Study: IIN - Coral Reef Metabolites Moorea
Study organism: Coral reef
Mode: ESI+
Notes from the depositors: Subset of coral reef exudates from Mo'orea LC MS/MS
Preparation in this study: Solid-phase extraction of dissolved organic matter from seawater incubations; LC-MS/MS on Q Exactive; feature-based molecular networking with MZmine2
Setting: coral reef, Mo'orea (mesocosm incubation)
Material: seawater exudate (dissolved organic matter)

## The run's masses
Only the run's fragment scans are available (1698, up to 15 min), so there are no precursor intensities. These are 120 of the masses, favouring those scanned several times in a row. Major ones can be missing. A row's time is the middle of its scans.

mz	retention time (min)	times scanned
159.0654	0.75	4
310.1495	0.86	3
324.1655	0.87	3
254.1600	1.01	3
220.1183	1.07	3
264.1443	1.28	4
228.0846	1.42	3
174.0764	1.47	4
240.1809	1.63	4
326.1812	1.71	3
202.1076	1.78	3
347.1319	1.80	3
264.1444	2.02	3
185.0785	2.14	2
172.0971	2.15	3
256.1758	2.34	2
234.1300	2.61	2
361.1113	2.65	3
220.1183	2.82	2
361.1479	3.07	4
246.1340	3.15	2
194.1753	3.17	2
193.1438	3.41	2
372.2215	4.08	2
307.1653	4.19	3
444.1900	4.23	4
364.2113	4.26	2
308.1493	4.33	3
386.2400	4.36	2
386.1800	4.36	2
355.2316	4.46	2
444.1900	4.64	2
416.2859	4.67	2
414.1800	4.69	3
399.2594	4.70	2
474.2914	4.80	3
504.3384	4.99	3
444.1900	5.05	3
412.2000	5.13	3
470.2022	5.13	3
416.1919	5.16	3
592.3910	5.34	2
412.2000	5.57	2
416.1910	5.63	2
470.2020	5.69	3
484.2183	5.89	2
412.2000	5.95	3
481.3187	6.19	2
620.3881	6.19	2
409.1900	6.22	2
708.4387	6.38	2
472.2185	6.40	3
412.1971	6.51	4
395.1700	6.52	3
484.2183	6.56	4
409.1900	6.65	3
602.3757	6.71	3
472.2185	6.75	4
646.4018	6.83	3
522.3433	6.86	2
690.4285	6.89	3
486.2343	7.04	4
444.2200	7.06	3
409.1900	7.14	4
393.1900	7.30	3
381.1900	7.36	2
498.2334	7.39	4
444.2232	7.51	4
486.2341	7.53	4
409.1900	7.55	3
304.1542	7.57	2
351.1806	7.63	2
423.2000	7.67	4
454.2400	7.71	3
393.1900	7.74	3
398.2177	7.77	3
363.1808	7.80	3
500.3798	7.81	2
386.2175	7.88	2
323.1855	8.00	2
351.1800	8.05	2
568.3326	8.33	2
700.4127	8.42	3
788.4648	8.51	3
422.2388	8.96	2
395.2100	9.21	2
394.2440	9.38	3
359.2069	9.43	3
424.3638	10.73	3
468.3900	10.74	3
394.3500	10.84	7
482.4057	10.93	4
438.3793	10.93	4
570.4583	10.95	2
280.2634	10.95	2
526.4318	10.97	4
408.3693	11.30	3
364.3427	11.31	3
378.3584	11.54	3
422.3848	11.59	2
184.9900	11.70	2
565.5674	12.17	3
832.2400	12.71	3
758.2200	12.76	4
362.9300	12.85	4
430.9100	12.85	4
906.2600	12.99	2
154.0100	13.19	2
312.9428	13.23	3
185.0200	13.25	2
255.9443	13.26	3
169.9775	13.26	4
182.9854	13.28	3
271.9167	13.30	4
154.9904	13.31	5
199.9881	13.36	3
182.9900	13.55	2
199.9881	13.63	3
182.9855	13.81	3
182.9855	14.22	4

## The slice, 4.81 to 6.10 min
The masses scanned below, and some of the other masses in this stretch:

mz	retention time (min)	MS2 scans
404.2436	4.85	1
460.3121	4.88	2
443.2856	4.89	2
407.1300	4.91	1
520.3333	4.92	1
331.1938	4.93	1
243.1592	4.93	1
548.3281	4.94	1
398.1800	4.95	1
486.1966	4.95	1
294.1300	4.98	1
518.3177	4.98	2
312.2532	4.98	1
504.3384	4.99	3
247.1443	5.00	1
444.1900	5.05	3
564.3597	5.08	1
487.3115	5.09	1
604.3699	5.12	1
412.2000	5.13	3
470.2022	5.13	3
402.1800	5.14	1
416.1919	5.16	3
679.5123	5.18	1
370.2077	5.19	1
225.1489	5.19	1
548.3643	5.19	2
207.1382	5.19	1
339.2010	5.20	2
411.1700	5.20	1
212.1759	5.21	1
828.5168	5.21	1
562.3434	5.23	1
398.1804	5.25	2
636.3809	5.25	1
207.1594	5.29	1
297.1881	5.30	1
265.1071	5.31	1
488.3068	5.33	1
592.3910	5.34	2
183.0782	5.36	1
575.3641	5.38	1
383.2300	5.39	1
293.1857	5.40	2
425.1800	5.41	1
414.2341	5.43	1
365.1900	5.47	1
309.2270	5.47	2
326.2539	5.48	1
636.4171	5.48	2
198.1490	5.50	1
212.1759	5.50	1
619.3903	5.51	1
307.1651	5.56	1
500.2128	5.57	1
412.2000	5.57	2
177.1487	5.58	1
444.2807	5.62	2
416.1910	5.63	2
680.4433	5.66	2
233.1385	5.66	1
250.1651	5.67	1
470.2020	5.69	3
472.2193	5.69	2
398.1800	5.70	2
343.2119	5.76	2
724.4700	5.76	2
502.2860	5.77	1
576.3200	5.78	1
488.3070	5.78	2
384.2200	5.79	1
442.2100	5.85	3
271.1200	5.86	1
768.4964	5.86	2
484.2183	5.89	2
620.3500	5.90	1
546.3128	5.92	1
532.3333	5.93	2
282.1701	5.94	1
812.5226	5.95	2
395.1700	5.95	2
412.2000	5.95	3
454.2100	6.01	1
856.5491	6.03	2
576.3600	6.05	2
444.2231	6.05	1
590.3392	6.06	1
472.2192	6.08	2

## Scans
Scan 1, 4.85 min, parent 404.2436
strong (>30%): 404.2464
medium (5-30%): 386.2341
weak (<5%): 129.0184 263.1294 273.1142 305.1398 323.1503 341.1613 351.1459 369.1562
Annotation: Precursor loses H2O to 386.2341. Fragments with one fitting formula: 129.0184 C5H5O4+. Formula: undetermined. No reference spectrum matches.

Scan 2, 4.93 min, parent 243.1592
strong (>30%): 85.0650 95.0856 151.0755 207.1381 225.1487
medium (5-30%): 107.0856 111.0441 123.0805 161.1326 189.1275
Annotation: Ion C13H23O4+, likely [M+H]+ of C13H22O4; structure open. (p = 0.95).
Annotated peaks: 85.0650 C5H9O+; 95.0856 C7H11+; 107.0856 C8H11+; 111.0441 C6H7O2+; 123.0805 C8H11O+; 161.1326 C12H17+; 189.1275 C13H17O+; 207.1381 C13H19O2+; 225.1487 C13H21O3+

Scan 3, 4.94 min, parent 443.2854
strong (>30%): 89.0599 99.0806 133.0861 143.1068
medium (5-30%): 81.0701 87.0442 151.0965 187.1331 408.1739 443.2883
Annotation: Ion C20H43O10+, likely [M+H]+ of C20H42O10; structure open. (p = 0.94). Likely class: Organooxygen compounds.
Candidates for C20H42O10 [M+H]+, with the chance of each: CCC(CO)(COCCOCCOCCO)COCCOCCOCCOCCO (in silico), p=0.08; CCC(COCCOCCO)(COCCOCCO)COCCOCCOCCO, p=0.07; CCC(O)COCCOCCOCCOCCOCCOCCOCCOCCO, p=0.04; OCCOCCOCCOCCOCCCCC(O)COCCOCCOCCO (in silico), p=0.03; none of these, p=0.78
Annotated peaks: 81.0701 C6H9+; 87.0442 C4H7O2+; 89.0599 C4H9O2+; 99.0806 C6H11O+; 133.0861 C6H13O3+; 143.1068 C8H15O2+; 151.0965 C6H15O4+; 187.1331 C10H19O3+; 443.2883 C20H43O10+ (precursor)

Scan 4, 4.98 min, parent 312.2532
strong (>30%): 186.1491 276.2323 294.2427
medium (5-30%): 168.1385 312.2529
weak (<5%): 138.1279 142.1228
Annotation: Ion C18H34NO3+, likely [M+H]+ of C18H33NO3; structure open. (p = 0.87).
Annotated peaks: 138.1279 C9H16N+; 168.1385 C10H18NO+; 186.1491 C10H20NO2+; 276.2323 C18H30NO+; 294.2427 C18H32NO2+; 312.2529 C18H34NO3+ (precursor)

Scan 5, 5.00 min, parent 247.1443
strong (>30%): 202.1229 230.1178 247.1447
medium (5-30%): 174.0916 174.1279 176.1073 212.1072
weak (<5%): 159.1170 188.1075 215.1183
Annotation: Composition C14H19N2O2+; not identified further. (p = 1.00).
Annotated peaks: 159.1170 C12H15+; 174.0916 C11H12NO+; 174.1279 C12H16N+; 176.1073 C11H14NO+; 188.1075 C12H14NO+; 202.1229 C13H16NO+; 212.1072 C14H14NO+; 215.1183 C13H15N2O+; 230.1178 C14H16NO2+; 247.1447 C14H19N2O2+ (precursor)

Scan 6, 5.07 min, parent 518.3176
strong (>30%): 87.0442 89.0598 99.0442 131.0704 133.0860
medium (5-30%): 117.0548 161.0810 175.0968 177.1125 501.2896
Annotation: Ion C22H48NO12+, likely [M+NH4]+ of C22H44O12; structure open. (p = 0.99). Likely class: Carboxylic acids and derivatives.
Candidates for C22H44O12 [M+NH4]+, with the chance of each: COC(=O)CCOCCOCCOCCOCCOCCOCCOCCOCCOCCO, p=0.47; COCCOCCOCCOCCOCCOCCOCCOCCOCCOCCC(=O)O, p=0.04; none of these, p=0.49
Annotated peaks: 87.0442 C4H7O2+; 89.0598 C4H9O2+; 99.0442 C5H7O2+; 117.0548 C5H9O3+; 131.0704 C6H11O3+; 133.0860 C6H13O3+; 161.0810 C7H13O4+; 175.0968 C8H15O4+; 177.1125 C8H17O4+; 501.2896 C22H45O12+

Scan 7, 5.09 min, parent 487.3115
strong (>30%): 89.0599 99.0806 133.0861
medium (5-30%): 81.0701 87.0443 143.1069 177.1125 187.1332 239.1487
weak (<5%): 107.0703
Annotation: Ion C22H47O11+, likely [M+H]+ of C22H46O11; structure open. (p = 0.97). Likely class: Organooxygen compounds.
Annotated peaks: 81.0701 C6H9+; 87.0443 C4H7O2+; 89.0599 C4H9O2+; 99.0806 C6H11O+; 107.0703 C4H11O3+; 133.0861 C6H13O3+; 143.1069 C8H15O2+; 177.1125 C8H17O4+; 187.1332 C10H19O3+; 239.1487 C10H23O6+

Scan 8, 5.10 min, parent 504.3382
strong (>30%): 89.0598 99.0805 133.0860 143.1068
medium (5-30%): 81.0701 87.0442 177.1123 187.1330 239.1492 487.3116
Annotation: Ion C22H50NO11+, likely [M+NH4]+ of C22H46O11; structure open. (p = 1.00). Likely class: Organooxygen compounds.
Annotated peaks: 81.0701 C6H9+; 87.0442 C4H7O2+; 89.0598 C4H9O2+; 99.0805 C6H11O+; 133.0860 C6H13O3+; 143.1068 C8H15O2+; 177.1123 C8H17O4+; 187.1330 C10H19O3+; 239.1492 C10H23O6+; 487.3116 C22H47O11+

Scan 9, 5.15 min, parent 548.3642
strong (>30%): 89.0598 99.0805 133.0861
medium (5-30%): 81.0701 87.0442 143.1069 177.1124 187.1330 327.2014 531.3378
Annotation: Ion C24H54NO12+, likely [M+NH4]+ of C24H50O12; structure open. (p = 0.99). Likely class: Organooxygen compounds.
Annotated peaks: 81.0701 C6H9+; 87.0442 C4H7O2+; 89.0598 C4H9O2+; 99.0805 C6H11O+; 133.0861 C6H13O3+; 143.1069 C8H15O2+; 177.1124 C8H17O4+; 187.1330 C10H19O3+; 327.2014 C14H31O8+; 531.3378 C24H51O12+

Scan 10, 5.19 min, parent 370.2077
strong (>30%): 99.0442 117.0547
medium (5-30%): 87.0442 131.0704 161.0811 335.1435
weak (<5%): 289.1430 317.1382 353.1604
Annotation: Ion C15H32NO9+, likely [M+NH4]+ of C15H28O9; structure open. (p = 0.97). Likely class: Carboxylic acids and derivatives.
Candidates for C15H28O9 [M+NH4]+, with the chance of each: COC(=O)CCOCCOCCOCCOCCOCCC(=O)O, p=0.10; COC(=O)CCOCCOCCOCCOCCOCC(=O)OC, p=0.04; none of these, p=0.86
Annotated peaks: 87.0442 C4H7O2+; 99.0442 C5H7O2+; 117.0547 C5H9O3+; 131.0704 C6H11O3+; 161.0811 C7H13O4+

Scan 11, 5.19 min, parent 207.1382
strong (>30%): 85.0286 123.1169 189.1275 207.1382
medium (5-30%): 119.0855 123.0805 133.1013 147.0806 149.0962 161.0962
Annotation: Composition C13H19O2+; not identified further. (p = 0.99).
Annotated peaks: 85.0286 C4H5O2+; 119.0855 C9H11+; 123.0805 C8H11O+; 123.1169 C9H15+; 133.1013 C10H13+; 147.0806 C10H11O+; 149.0962 C10H13O+; 161.0962 C11H13O+; 189.1275 C13H17O+; 207.1382 C13H19O2+ (precursor)

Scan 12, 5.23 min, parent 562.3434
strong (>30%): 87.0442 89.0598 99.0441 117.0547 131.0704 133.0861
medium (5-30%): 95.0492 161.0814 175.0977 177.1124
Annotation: Ion C24H52NO13+, likely [M+NH4]+ of C24H48O13; structure open. (p = 0.97).
Candidates for C24H48O13 [M+NH4]+, with the chance of each: COC(=O)CCOCCOCCOCCOCCOCCOCCOCCOCCOCCOCCO, p=0.47; none of these, p=0.53
Annotated peaks: 87.0442 C4H7O2+; 89.0598 C4H9O2+; 95.0492 C6H7O+; 99.0441 C5H7O2+; 117.0547 C5H9O3+; 131.0704 C6H11O3+; 133.0861 C6H13O3+; 161.0814 C7H13O4+; 175.0977 C8H15O4+; 177.1124 C8H17O4+

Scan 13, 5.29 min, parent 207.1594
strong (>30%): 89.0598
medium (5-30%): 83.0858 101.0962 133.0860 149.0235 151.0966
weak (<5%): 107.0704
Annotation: Triethylene glycol monobutyl ether, CCCCOCCOCCOCCO; C10H22O4, [M+H]+. No standard was run. (p = 0.96). Likely class: Organooxygen compounds.
Candidates for C10H22O4 [M+H]+, with the chance of each: Triethylene glycol monobutyl ether, CCCCOCCOCCOCCO, p=0.96; none of these, p=0.04
Annotated peaks: 83.0858 C6H11+; 89.0598 C4H9O2+ (piece *CCOCCO); 101.0962 C6H13O+ (piece *CCOCCCC); 133.0860 C6H13O3+ (piece *CCOCCOCCO); 151.0966 C6H15O4+ (piece *OCCOCCOCCO)

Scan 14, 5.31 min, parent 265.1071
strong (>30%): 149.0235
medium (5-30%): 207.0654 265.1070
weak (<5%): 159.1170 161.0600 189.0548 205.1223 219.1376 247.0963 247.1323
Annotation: Composition C14H17O5+; not identified further. (p = 1.00).
Annotated peaks: 149.0235 C8H5O3+; 161.0600 C10H9O2+; 207.0654 C11H11O4+; 265.1070 C14H17O5+ (precursor)

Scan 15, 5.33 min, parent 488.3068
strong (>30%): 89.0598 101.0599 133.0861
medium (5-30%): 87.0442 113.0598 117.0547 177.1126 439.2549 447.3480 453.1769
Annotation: Ion C21H46NO11+, likely [M+NH4]+ of C21H42O11; structure open. (p = 0.93).
Annotated peaks: 87.0442 C4H7O2+; 89.0598 C4H9O2+; 101.0599 C5H9O2+; 113.0598 C6H9O2+; 117.0547 C5H9O3+; 133.0861 C6H13O3+; 177.1126 C8H17O4+; 439.2549 C20H39O10+

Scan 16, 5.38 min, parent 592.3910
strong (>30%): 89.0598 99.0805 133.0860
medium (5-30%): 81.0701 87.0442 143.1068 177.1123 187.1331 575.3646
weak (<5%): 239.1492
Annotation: Ion C26H58NO13+, likely [M+NH4]+ of C26H54O13; structure open. (p = 0.99). Likely class: Organooxygen compounds.
Annotated peaks: 81.0701 C6H9+; 87.0442 C4H7O2+; 89.0598 C4H9O2+; 99.0805 C6H11O+; 133.0860 C6H13O3+; 143.1068 C8H15O2+; 177.1123 C8H17O4+; 187.1331 C10H19O3+; 239.1492 C10H23O6+; 575.3646 C26H55O13+

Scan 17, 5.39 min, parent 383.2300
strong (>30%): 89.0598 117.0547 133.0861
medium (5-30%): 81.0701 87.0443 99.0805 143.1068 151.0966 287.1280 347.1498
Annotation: Ion C17H35O9+, likely [M+H]+ of C17H34O9; structure open. (p = 0.96).
Annotated peaks: 81.0701 C6H9+; 87.0443 C4H7O2+; 89.0598 C4H9O2+; 99.0805 C6H11O+; 117.0547 C5H9O3+; 133.0861 C6H13O3+; 143.1068 C8H15O2+; 151.0966 C6H15O4+

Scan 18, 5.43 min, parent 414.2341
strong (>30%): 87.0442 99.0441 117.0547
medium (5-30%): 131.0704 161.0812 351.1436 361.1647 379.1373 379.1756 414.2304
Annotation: Ion C17H36NO10+, likely [M+NH4]+ of C17H32O10; structure open. (p = 0.94). Likely class: Carboxylic acids and derivatives.
Candidates for C17H32O10 [M+NH4]+, with the chance of each: COC(=O)CCOCCOCCOCCOCCOCCOCCC(=O)O, p=0.22; COC(=O)CCOCCOCCOCCOCCOCCOCC(=O)OC, p=0.10; none of these, p=0.68
Annotated peaks: 87.0442 C4H7O2+; 99.0441 C5H7O2+; 117.0547 C5H9O3+; 131.0704 C6H11O3+; 161.0812 C7H13O4+; 414.2304 C17H36NO10+ (precursor)

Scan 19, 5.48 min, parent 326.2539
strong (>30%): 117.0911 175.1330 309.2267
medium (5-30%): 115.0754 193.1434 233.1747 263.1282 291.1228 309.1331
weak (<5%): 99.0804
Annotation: Ion C15H36NO6+, likely [M+NH4]+ of C15H32O6; structure open. (p = 0.99). Likely class: Organooxygen compounds.
Annotated peaks: 99.0804 C6H11O+; 115.0754 C6H11O2+; 117.0911 C6H13O2+; 175.1330 C9H19O3+; 193.1434 C9H21O4+; 233.1747 C12H25O4+; 309.2267 C15H33O6+

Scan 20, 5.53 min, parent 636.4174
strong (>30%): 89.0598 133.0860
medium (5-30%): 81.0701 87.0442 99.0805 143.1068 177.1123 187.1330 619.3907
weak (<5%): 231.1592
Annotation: Ion C28H62NO14+, likely [M+NH4]+ of C28H58O14; structure open. (p = 0.99).
Annotated peaks: 81.0701 C6H9+; 87.0442 C4H7O2+; 89.0598 C4H9O2+; 99.0805 C6H11O+; 133.0860 C6H13O3+; 143.1068 C8H15O2+; 177.1123 C8H17O4+; 187.1330 C10H19O3+; 231.1592 C12H23O4+; 619.3907 C28H59O14+

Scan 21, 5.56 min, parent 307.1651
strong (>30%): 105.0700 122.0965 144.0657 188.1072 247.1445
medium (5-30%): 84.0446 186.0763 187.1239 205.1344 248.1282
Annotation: Ion C16H23N2O4+, likely [M+H]+ of C16H22N2O4; structure open. (p = 0.96).
Candidates for C16H22N2O4 [M+H]+, with the chance of each: COC(=O)C(CCC(=O)NCCc1ccccc1)NC(C)=O (in silico), p=0.21; none of these, p=0.79
Annotated peaks: 84.0446 C4H6NO+; 105.0700 C8H9+; 122.0965 C8H12N+; 144.0657 C6H10NO3+; 186.0763 C8H12NO4+; 187.1239 C12H15N2+; 188.1072 C12H14NO+; 205.1344 C12H17N2O+; 247.1445 C14H19N2O2+; 248.1282 C14H18NO3+

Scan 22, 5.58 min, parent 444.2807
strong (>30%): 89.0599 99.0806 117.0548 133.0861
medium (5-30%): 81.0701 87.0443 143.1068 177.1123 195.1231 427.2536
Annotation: Ion C19H42NO10+, likely [M+NH4]+ of C19H38O10; structure open. (p = 0.97).
Annotated peaks: 81.0701 C6H9+; 87.0443 C4H7O2+; 89.0599 C4H9O2+; 99.0806 C6H11O+; 117.0548 C5H9O3+; 133.0861 C6H13O3+; 143.1068 C8H15O2+; 177.1123 C8H17O4+; 195.1231 C8H19O5+; 427.2536 C19H39O10+

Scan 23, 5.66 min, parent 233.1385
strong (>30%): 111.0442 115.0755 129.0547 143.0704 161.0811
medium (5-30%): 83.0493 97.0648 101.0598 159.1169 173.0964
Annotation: Ion C11H21O5+, likely [M+H]+ of C11H20O5; structure open. (p = 0.98).
Candidates for C11H20O5 [M+H]+, with the chance of each: 6-O-(4-hydroxybutyl) 1-O-methyl hexanedioate, COC(=O)CCCCC(=O)OCCCCO, p=0.15; 7-(4-hydroxybutoxy)-7-oxoheptanoic acid, O=C(O)CCCCCC(=O)OCCCCO, p=0.09; 7-(3-hydroxybutoxy)-7-oxoheptanoic acid, CC(O)CCOC(=O)CCCCCC(=O)O, p=0.04; none of these, p=0.72
Annotated peaks: 83.0493 C5H7O+; 97.0648 C6H9O+; 101.0598 C5H9O2+; 111.0442 C6H7O2+; 115.0755 C6H11O2+; 129.0547 C6H9O3+; 143.0704 C7H11O3+; 161.0811 C7H13O4+

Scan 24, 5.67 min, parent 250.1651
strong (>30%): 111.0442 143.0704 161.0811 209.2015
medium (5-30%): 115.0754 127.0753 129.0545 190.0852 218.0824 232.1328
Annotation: Comes out with scan 23, and together they fit one molecule, C11H20O5, as [M+H]+ there and [M+NH4]+ here. That would make the ion C11H24NO5+.
Annotated peaks: 111.0442 C6H7O2+; 115.0754 C6H11O2+; 127.0753 C7H11O2+; 129.0545 C6H9O3+; 161.0811 C7H13O4+

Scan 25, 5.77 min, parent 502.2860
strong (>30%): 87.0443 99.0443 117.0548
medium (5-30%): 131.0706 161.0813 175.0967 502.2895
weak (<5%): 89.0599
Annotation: Ion C21H44NO12+, likely [M+NH4]+ of C21H40O12; structure open. (p = 0.97).
Candidates for C21H40O12 [M+NH4]+, with the chance of each: COC(=O)CCOCCOCCOCCOCCOCCOCCOCCOCCC(=O)O, p=0.28; COC(=O)CCOCCOCCOCCOCCOCCOCCOCCOCC(=O)OC, p=0.14; CC(=O)OCCOCCOCCOCCOCCOCCOCCOCCOCCC(=O)O, p=0.06; none of these, p=0.52
Annotated peaks: 87.0443 C4H7O2+; 99.0443 C5H7O2+; 117.0548 C5H9O3+; 131.0706 C6H11O3+; 161.0813 C7H13O4+; 175.0967 C8H15O4+; 502.2895 C21H44NO12+ (precursor)

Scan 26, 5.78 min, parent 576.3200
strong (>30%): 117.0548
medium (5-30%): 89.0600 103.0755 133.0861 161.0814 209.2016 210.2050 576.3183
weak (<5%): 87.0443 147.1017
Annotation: Ion C24H50NO14+, likely [M+NH4]+ of C24H46O14; structure open. (p = 0.96). Likely class: Carboxylic acids and derivatives.
Candidates for C24H46O14 [M+NH4]+, with the chance of each: O=C(O)CCOCCOCCOCCOCCOCCOCCOCCOCCOCCOCCC(=O)O, p=0.24; COC(=O)COCCOCCOCCOCCOCCOCCOCCOCCOCCOCC(=O)OC, p=0.22; none of these, p=0.54
Annotated peaks: 87.0443 C4H7O2+; 89.0600 C4H9O2+; 103.0755 C5H11O2+; 117.0548 C5H9O3+; 133.0861 C6H13O3+; 161.0814 C7H13O4+; 576.3183 C24H50NO14+ (precursor)

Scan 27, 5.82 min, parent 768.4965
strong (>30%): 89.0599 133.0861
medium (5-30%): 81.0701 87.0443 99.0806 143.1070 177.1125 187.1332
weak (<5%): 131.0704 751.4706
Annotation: Ion C34H74NO17+, likely [M+NH4]+ of C34H70O17; structure open. (p = 0.92).
Candidates for C34H70O17 [M+NH4]+, with the chance of each: CCC(CO)(COCCOCCOCCOCCOCCOCCOCCO)COCCOCCOCCOCCOCCOCCOCCO (in silico), p=0.07; CCC(COCCOCCOCCOCCO)(COCCOCCOCCOCCOCCO)COCCOCCOCCOCCOCCO (in silico), p=0.04; none of these, p=0.89
Annotated peaks: 81.0701 C6H9+; 87.0443 C4H7O2+; 89.0599 C4H9O2+; 99.0806 C6H11O+; 131.0704 C6H11O3+; 133.0861 C6H13O3+; 143.1070 C8H15O2+; 177.1125 C8H17O4+; 187.1332 C10H19O3+

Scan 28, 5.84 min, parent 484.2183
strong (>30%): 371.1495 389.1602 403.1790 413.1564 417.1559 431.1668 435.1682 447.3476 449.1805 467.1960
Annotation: Ion C23H34NO10+, likely [M+NH4]+ of C23H30O10; structure open. (p = 0.96).
Annotated peaks: 371.1495 C21H23O6+; 389.1602 C21H25O7+; 417.1559 C22H25O8+; 449.1805 C23H29O9+

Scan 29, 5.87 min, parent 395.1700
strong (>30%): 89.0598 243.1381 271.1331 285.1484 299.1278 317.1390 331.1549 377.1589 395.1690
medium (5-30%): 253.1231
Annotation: Composition C20H27O8+; not identified further. (p = 1.00).
Annotated peaks: 89.0598 C4H9O2+; 243.1381 C16H19O2+; 253.1231 C17H17O2+; 271.1331 C17H19O3+; 285.1484 C18H21O3+; 299.1278 C18H19O4+; 317.1390 C18H21O5+; 331.1549 C19H23O5+; 377.1589 C20H25O7+; 395.1690 C20H27O8+ (precursor)

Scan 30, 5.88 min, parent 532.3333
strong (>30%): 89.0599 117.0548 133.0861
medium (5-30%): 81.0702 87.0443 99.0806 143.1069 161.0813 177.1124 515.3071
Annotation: Ion C23H50NO12+, likely [M+NH4]+ of C23H46O12; structure open. (p = 0.99).
Annotated peaks: 81.0702 C6H9+; 87.0443 C4H7O2+; 89.0599 C4H9O2+; 99.0806 C6H11O+; 117.0548 C5H9O3+; 133.0861 C6H13O3+; 143.1069 C8H15O2+; 161.0813 C7H13O4+; 177.1124 C8H17O4+; 515.3071 C23H47O12+

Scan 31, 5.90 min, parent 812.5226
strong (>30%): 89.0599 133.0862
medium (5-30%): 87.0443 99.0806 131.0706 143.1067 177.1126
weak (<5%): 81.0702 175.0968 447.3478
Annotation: Ion C36H78NO18+, likely [M+NH4]+ of C36H74O18; structure open. (p = 0.91).
Annotated peaks: 81.0702 C6H9+; 87.0443 C4H7O2+; 89.0599 C4H9O2+; 99.0806 C6H11O+; 131.0706 C6H11O3+; 133.0862 C6H13O3+; 143.1067 C8H15O2+; 177.1126 C8H17O4+

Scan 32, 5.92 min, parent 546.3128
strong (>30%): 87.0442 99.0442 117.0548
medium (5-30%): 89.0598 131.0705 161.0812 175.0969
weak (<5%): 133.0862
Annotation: Ion C23H48NO13+, likely [M+NH4]+ of C23H44O13; structure open. (p = 0.99). Likely class: Carboxylic acids and derivatives.
Candidates for C23H44O13 [M+NH4]+, with the chance of each: COC(=O)CCOCCOCCOCCOCCOCCOCCOCCOCCOCCC(=O)O, p=0.18; COC(=O)CCOCCOCCOCCOCCOCCOCCOCCOCCOCC(=O)OC, p=0.06; none of these, p=0.76
Annotated peaks: 87.0442 C4H7O2+; 89.0598 C4H9O2+; 99.0442 C5H7O2+; 117.0548 C5H9O3+; 131.0705 C6H11O3+; 161.0812 C7H13O4+; 175.0969 C8H15O4+

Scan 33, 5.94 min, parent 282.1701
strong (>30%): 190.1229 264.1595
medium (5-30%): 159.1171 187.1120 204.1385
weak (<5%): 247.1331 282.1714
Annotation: Ion C15H24NO4+, likely [M+H]+ of C15H23NO4; structure open. (p = 0.91).
Annotated peaks: 159.1171 C12H15+; 187.1120 C13H15O+; 190.1229 C12H16NO+; 204.1385 C13H18NO+; 247.1331 C15H19O3+; 264.1595 C15H22NO3+; 282.1714 C15H24NO4+ (precursor)

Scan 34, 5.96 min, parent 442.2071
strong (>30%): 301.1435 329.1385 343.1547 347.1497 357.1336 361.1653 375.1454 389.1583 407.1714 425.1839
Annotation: Ion C21H32NO9+, likely [M+NH4]+ of C21H28O9; structure open. (p = 0.96).
Annotated peaks: 301.1435 C18H21O4+; 329.1385 C19H21O5+; 343.1547 C20H23O5+; 347.1497 C19H23O6+; 357.1336 C20H21O6+; 361.1653 C20H25O6+; 375.1454 C20H23O7+; 389.1583 C21H25O7+; 407.1714 C21H27O8+

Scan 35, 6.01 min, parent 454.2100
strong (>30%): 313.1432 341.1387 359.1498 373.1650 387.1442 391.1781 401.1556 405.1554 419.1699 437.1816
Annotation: Ion C22H32NO9+, likely [M+NH4]+ of C22H28O9; structure open. (p = 0.93).
Annotated peaks: 313.1432 C19H21O4+; 341.1387 C20H21O5+; 359.1498 C20H23O6+; 373.1650 C21H25O6+; 387.1442 C21H23O7+; 405.1554 C21H25O8+; 419.1699 C22H27O8+; 437.1816 C22H29O9+

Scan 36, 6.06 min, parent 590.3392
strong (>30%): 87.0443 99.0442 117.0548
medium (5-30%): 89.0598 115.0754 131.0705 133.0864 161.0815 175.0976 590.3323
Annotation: Ion C25H52NO14+, likely [M+NH4]+ of C25H48O14; structure open. (p = 0.96). Likely class: Carboxylic acids and derivatives.
Candidates for C25H48O14 [M+NH4]+, with the chance of each: COC(=O)CCOCCOCCOCCOCCOCCOCCOCCOCCOCCOCCC(=O)O, p=0.26; CC(=O)OCCOCCOCCOCCOCCOCCOCCOCCOCCOCCOCCC(=O)O, p=0.05; COC(=O)CCOCCOCCOCCOCCOCCOCCOCCOCCOCCOCC(=O)OC, p=0.03; none of these, p=0.66
Annotated peaks: 87.0443 C4H7O2+; 89.0598 C4H9O2+; 99.0442 C5H7O2+; 115.0754 C6H11O2+; 117.0548 C5H9O3+; 131.0705 C6H11O3+; 133.0864 C6H13O3+; 161.0815 C7H13O4+; 175.0976 C8H15O4+; 590.3323 C25H52NO14+ (precursor)

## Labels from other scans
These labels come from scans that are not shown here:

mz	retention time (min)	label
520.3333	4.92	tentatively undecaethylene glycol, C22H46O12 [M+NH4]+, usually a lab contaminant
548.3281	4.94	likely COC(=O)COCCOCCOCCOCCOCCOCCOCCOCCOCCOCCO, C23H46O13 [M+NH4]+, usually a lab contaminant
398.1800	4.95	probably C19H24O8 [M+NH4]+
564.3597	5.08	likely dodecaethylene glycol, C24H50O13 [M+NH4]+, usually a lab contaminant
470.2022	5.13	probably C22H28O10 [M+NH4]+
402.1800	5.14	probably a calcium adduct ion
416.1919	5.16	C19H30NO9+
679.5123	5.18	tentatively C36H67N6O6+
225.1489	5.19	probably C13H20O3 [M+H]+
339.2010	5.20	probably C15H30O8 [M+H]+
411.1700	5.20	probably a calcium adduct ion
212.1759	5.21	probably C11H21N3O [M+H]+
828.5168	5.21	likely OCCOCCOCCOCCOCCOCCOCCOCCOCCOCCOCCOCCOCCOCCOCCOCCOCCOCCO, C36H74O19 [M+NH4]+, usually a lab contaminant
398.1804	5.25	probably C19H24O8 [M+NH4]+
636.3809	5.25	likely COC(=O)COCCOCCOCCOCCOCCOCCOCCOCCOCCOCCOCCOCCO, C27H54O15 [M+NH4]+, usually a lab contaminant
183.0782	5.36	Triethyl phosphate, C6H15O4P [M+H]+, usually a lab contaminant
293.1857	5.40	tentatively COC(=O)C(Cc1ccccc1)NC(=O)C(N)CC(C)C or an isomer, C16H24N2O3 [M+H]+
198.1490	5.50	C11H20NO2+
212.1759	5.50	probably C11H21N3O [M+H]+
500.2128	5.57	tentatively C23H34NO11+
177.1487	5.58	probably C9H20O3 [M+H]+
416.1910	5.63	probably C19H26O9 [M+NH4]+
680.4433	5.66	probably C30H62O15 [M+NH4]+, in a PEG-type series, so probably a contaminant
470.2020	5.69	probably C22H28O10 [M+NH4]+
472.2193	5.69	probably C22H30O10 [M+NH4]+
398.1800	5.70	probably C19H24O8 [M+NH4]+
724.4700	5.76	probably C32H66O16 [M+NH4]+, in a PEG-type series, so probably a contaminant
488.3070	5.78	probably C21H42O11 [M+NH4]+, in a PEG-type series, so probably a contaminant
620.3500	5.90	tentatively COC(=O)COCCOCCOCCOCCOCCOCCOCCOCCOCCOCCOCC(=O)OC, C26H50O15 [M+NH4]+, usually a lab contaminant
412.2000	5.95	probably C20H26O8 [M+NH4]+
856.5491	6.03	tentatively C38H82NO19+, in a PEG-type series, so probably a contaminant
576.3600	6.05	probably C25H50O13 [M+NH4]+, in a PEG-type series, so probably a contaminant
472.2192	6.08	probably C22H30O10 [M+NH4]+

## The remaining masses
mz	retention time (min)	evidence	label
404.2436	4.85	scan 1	unassigned
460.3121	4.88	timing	probably [M+NH4]+ of the molecule that gives 443.2856 (C20H42O10)
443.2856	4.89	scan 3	probably C20H42O10 [M+H]+
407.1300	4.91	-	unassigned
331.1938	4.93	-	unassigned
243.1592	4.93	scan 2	probably C13H22O4 [M+H]+
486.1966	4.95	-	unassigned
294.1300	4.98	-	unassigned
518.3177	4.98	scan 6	probably C22H44O12 [M+NH4]+, in a PEG-type series, so probably a contaminant
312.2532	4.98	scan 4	probably C18H33NO3 [M+H]+
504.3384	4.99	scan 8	probably C22H46O11 [M+NH4]+, in a PEG-type series, so probably a contaminant
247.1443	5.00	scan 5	C14H19N2O2+
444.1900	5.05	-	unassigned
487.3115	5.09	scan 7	probably C22H46O11 [M+H]+
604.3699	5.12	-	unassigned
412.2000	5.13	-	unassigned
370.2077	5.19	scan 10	probably C15H28O9 [M+NH4]+, in a PEG-type series, so probably a contaminant
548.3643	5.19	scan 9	probably C24H50O12 [M+NH4]+, in a PEG-type series, so probably a contaminant
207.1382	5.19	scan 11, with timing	probably [M+H-H2O]+ of the molecule that gives 225.1489 (C13H20O3)
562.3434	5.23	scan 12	probably C24H48O13 [M+NH4]+, in a PEG-type series, so probably a contaminant
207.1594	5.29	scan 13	Triethylene glycol monobutyl ether, C10H22O4 [M+H]+, usually a lab contaminant
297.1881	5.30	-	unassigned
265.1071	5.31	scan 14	C14H17O5+
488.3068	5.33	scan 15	probably C21H42O11 [M+NH4]+, in a PEG-type series, so probably a contaminant
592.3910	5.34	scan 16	probably C26H54O13 [M+NH4]+, in a PEG-type series, so probably a contaminant
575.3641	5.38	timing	probably [M+H]+ of the molecule that gives 592.3910 (C26H54O13), in a PEG-type series, so probably a contaminant
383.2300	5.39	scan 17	probably C17H34O9 [M+H]+
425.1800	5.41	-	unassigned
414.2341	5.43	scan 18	probably C17H32O10 [M+NH4]+, in a PEG-type series, so probably a contaminant
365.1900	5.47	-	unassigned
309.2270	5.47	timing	probably [M+H]+ of the molecule that gives 326.2539 (C15H32O6)
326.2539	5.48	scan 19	probably C15H32O6 [M+NH4]+
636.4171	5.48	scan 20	probably C28H58O14 [M+NH4]+, in a PEG-type series, so probably a contaminant
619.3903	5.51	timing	probably [M+H]+ of the molecule that gives 636.4171 (C28H58O14), in a PEG-type series, so probably a contaminant
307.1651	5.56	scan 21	probably C16H22N2O4 [M+H]+
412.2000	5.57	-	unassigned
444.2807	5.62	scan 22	probably C19H38O10 [M+NH4]+, in a PEG-type series, so probably a contaminant
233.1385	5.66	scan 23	probably C11H20O5 [M+H]+
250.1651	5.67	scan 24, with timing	probably [M+NH4]+ of the molecule that gives 233.1385 (C11H20O5)
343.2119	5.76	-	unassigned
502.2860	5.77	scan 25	probably C21H40O12 [M+NH4]+, in a PEG-type series, so probably a contaminant
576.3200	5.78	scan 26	probably C24H46O14 [M+NH4]+
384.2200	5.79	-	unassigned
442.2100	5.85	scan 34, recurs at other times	probably C21H28O9 [M+NH4]+ (perhaps background, or a peak's tail)
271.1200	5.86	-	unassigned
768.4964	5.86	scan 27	probably C34H70O17 [M+NH4]+, in a PEG-type series, so probably a contaminant
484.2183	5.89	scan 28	probably C23H30O10 [M+NH4]+
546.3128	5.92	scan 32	probably C23H44O13 [M+NH4]+, in a PEG-type series, so probably a contaminant
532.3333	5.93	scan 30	probably C23H46O12 [M+NH4]+, in a PEG-type series, so probably a contaminant
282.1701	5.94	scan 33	probably C15H23NO4 [M+H]+
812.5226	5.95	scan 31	probably C36H74O18 [M+NH4]+, in a PEG-type series, so probably a contaminant
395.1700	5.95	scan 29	C20H27O8+
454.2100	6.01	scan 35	probably C22H28O9 [M+NH4]+
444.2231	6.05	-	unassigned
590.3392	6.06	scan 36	probably C25H48O14 [M+NH4]+, in a PEG-type series, so probably a contaminant

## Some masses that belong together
- At 4.89 min, 2 masses probably come from one molecule, C20H42O10: 443.2856 [M+H]+ and 460.3121 [M+NH4]+.
- At 5.19 min, 2 masses probably come from one molecule, C13H20O3: 225.1489 [M+H]+ and 207.1382 [M+H-H2O]+.
- At 5.34 min, 2 masses probably come from one molecule, C26H54O13, in a PEG-type series, so probably a contaminant: 592.3910 [M+NH4]+ and 575.3641 [M+H]+.
- At 5.48 min, 2 masses probably come from one molecule, C15H32O6: 326.2539 [M+NH4]+ and 309.2270 [M+H]+.
- At 5.48 min, 2 masses probably come from one molecule, C28H58O14, in a PEG-type series, so probably a contaminant: 636.4171 [M+NH4]+ and 619.3903 [M+H]+.
- At 5.66 min, 2 masses probably come from one molecule, C11H20O5: 233.1385 [M+H]+ and 250.1651 [M+NH4]+.